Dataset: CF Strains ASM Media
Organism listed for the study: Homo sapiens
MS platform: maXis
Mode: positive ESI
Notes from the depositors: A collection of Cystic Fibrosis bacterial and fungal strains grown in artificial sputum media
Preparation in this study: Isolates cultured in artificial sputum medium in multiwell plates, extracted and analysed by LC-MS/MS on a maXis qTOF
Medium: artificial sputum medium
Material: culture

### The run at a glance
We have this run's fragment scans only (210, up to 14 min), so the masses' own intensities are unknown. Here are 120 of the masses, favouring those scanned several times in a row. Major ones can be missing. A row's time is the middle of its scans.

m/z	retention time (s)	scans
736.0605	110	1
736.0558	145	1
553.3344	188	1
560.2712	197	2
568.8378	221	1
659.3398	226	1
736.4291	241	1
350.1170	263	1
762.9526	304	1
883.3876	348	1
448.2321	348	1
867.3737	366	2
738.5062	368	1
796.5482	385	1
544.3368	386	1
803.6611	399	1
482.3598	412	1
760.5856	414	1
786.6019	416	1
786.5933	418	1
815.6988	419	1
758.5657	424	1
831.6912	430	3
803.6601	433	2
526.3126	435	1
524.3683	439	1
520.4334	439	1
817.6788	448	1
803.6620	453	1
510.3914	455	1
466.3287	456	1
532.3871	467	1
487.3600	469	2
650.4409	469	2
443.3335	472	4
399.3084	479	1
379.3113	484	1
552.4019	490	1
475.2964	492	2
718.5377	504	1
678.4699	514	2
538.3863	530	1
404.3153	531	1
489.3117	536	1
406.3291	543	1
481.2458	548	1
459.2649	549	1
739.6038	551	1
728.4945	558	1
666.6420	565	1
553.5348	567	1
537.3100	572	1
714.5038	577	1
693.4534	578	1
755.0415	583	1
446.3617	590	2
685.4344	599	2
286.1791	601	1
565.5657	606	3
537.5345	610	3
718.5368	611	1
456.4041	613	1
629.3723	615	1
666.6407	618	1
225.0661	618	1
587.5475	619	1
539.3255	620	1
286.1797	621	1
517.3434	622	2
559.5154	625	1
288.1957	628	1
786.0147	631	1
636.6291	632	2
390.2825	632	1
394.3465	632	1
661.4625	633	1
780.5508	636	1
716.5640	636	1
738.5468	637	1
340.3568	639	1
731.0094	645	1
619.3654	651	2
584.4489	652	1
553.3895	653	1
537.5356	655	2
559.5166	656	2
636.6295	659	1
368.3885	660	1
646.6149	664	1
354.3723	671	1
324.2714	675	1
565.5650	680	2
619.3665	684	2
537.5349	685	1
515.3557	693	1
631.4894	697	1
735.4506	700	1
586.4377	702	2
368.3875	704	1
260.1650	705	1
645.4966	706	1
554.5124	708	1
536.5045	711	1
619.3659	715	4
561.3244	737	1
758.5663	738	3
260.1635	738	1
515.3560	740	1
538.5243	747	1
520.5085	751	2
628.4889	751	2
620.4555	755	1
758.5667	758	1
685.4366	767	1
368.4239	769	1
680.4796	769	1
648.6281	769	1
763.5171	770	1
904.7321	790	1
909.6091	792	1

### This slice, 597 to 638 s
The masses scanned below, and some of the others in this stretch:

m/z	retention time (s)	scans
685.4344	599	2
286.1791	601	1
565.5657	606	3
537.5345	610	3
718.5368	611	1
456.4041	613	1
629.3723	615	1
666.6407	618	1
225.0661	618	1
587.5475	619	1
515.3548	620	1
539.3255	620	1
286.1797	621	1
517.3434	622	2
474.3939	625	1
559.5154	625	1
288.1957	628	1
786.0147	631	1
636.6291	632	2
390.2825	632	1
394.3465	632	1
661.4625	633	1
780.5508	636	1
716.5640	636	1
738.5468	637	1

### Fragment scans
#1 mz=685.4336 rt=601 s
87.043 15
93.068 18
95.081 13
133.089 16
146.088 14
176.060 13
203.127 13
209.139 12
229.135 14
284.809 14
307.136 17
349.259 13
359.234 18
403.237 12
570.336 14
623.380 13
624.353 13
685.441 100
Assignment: Best ion formula, uncertain: C42H63NaO4P+. Another ion of the same compound would help confirm this.

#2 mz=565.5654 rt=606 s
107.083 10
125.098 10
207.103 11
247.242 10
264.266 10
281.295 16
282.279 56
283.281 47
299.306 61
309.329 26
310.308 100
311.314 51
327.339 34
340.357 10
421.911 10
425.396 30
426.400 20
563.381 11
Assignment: Best ion formula, uncertain: C36H73N2O2+. Confidence 0.57.
Fragment ions: m/z 340.357 C22H46NO+; m/z 327.339 C20H43N2O+; m/z 310.308 C20H40NO+; m/z 299.306 C18H39N2O+; m/z 282.279 C18H36NO+; m/z 281.295 C18H37N2+; m/z 247.242 C18H31+
Structure candidates for C36H72N2O2 [M+H]+, most likely first: N-[2-(hexadecanoylamino)ethyl]octadecanamide, CCCCCCCCCCCCCCCCCC(=O)NCCNC(=O)CCCCCCCCCCCCCCC (0.36); N-[4-(hexadecanoylamino)butyl]hexadecanamide, CCCCCCCCCCCCCCCC(=O)NCCCCNC(=O)CCCCCCCCCCCCCCC (0.04); none of these (0.60)

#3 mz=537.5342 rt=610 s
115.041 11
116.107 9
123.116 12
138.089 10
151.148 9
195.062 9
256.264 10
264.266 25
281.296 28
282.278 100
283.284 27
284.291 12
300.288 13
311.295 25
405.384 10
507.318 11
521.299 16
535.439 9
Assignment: Best ion formula, uncertain: C34H69N2O2+. This scan alone may not settle the call. Confidence 0.77.
Fragment ions: m/z 311.295 C20H39O2+; m/z 300.288 C18H38NO2+; m/z 282.278 C18H36NO+; m/z 281.296 C18H37N2+; m/z 256.264 C16H34NO+; m/z 151.148 C11H19+; m/z 123.116 C9H15+; m/z 116.107 C6H14NO+
Structure candidates for C34H68N2O2 [M+H]+, most likely first: N-[2-(hexadecanoylamino)ethyl]hexadecanamide, CCCCCCCCCCCCCCCC(=O)NCCNC(=O)CCCCCCCCCCCCCCC (0.14); 2-hexyl-N-[2-(2-hexyldecanoylamino)ethyl]decanamide, CCCCCCCCC(CCCCCC)C(=O)NCCNC(=O)C(CCCCCC)CCCCCCCC (0.03); none of these (0.83)

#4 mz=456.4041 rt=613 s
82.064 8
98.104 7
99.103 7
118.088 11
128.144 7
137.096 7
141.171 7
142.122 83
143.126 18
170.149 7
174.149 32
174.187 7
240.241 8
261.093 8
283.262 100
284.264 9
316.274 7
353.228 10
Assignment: Best ion formula, uncertain: C27H54NO4+. Confidence 0.81.
Fragment ions: m/z 283.262 C18H35O2+; m/z 174.187 C10H24NO+; m/z 174.149 C9H20NO2+; m/z 142.122 C8H16NO+; m/z 137.096 C9H13O+; m/z 128.144 C8H18N+; m/z 82.064 C5H8N+

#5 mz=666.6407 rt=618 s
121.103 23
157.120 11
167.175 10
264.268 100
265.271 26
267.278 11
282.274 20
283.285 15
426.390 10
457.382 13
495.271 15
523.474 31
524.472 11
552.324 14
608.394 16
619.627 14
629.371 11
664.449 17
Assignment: Likely the lipid Cer 42:1;O3 (C42H83NO4, [M+H]+).

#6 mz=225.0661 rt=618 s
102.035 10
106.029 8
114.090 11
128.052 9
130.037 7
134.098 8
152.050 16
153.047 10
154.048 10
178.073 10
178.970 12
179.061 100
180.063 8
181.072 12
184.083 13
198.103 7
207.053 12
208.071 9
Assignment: Tentatively phenazine-1-carboxylic acid, O=C(O)c1cccc2nc3ccccc3nc12 or a related isomer (C13H8N2O2, [M+H]+). Confidence 0.67.
Fragment ions: m/z 179.061 C12H7N2+; m/z 152.050 C11H6N+; m/z 106.029 C6H4NO+; m/z 102.035 C7H4N+
Structure candidates for C13H8N2O2 [M+H]+, most likely first: phenazine-1-carboxylic acid, O=C(O)c1cccc2nc3ccccc3nc12 (0.44); none of these (0.56)

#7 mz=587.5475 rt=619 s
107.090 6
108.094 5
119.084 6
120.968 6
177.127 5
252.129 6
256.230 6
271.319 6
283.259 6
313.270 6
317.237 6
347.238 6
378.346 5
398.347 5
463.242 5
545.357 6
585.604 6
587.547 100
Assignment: Composition C36H72N2NaO2+; not identified further. Another ion of the same compound would help confirm this.

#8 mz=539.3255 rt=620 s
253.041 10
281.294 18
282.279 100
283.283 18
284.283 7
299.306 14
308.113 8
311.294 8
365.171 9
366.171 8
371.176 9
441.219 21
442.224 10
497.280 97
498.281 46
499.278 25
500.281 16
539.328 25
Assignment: Best ion formula, uncertain: C31H49NaO4P+. Another ion of the same compound would help confirm this. Some main peaks are unassigned, so the spectrum may be mixed.

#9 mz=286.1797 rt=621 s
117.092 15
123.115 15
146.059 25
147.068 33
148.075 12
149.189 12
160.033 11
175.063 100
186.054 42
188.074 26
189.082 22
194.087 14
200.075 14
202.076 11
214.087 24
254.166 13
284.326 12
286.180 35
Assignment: C18H24NO2+; most likely C18H23NO2 as [M+H]+. No structure assigned. Confidence 0.79.
Fragment ions: m/z 286.180 precursor; m/z 214.087 C13H12NO2+; m/z 186.054 C11H8NO2+; m/z 148.075 C9H10NO+; m/z 146.059 C9H8NO+; m/z 117.092 C6H13O2+

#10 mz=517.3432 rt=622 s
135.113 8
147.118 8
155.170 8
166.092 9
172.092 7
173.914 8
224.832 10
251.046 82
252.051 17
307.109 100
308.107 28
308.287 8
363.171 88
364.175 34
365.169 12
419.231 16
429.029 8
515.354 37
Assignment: Best ion formula, uncertain: C31H50O4P+. Another ion of the same compound would help confirm this. Confidence 0.63.
Fragment ions: m/z 363.171 C20H28O4P+; m/z 307.109 C16H20O4P+; m/z 251.046 C12H12O4P+; m/z 147.118 C11H15+

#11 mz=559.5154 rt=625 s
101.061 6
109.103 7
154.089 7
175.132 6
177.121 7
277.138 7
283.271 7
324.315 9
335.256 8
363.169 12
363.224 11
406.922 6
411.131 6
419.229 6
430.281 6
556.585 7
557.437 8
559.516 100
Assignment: Best ion formula, uncertain: C34H68N2NaO2+. Another ion of the same compound would help confirm this.

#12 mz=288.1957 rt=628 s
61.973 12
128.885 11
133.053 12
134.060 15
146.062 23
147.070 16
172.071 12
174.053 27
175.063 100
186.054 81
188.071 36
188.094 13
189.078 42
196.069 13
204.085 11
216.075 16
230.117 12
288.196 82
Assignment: Composition C18H26NO2+; not identified further.

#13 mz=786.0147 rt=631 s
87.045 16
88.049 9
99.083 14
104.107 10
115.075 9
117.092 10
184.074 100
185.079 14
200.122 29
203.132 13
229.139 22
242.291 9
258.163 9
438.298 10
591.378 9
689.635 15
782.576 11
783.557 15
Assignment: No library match. Formula: undetermined. Fragments with one fitting formula: 104.107 C5H14NO+, 87.045 C4H7O2+.

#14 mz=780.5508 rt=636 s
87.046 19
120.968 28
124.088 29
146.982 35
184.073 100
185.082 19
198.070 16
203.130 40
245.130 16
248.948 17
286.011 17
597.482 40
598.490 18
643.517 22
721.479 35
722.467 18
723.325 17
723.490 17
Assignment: A weak lead: PC 36:5, C44H78NO8P, [M+H]+. Confidence 0.52.
Fragment ions: m/z 721.479 C41H70O8P+; m/z 286.011 C10H9NO7P+; m/z 245.130 C12H22O3P+; m/z 185.082 C9H13O4+; m/z 184.073 C5H15NO4P+; m/z 120.968 C2H2O4P+

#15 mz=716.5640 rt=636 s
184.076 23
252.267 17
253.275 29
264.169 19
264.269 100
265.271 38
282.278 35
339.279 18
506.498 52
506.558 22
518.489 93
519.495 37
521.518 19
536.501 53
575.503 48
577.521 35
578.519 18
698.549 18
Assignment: C40H78NO9+; most likely C40H77NO9 as [M+H]+. No structure assigned. Confidence 0.95.
Fragment ions: m/z 578.519 C36H68NO4+; m/z 577.521 C37H69O4+; m/z 575.503 C37H67O4+; m/z 536.501 C34H66NO3+; m/z 282.278 C18H36NO+; m/z 264.269 C18H34N+; m/z 252.267 C17H34N+; m/z 184.076 C12H10NO+

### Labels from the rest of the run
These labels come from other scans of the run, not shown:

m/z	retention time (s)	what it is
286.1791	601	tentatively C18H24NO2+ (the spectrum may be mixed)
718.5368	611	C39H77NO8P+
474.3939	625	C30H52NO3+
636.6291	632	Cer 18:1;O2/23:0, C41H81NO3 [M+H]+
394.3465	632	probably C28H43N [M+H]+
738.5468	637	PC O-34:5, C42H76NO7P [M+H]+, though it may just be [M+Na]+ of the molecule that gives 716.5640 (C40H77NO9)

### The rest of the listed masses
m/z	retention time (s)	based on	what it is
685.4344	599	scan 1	tentatively C42H63NaO4P+
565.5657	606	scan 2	tentatively C36H73N2O2+
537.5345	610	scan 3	tentatively C34H69N2O2+
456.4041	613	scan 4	tentatively C27H54NO4+
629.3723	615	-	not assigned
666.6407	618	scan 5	likely Cer 42:1;O3, C42H83NO4 [M+H]+
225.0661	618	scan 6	tentatively phenazine-1-carboxylic acid or an isomer, C13H8N2O2 [M+H]+
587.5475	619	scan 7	probably C36H72N2NaO2+
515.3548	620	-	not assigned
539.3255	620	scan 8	tentatively C31H49NaO4P+ (the spectrum may be mixed)
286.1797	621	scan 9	probably C18H23NO2 [M+H]+
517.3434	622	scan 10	tentatively C31H50O4P+
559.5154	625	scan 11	tentatively C34H68N2NaO2+
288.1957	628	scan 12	probably C18H26NO2+
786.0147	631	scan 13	not assigned
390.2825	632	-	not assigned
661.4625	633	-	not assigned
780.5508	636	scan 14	tentatively PC 36:5, C44H78NO8P [M+H]+
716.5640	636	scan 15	probably C40H77NO9 [M+H]+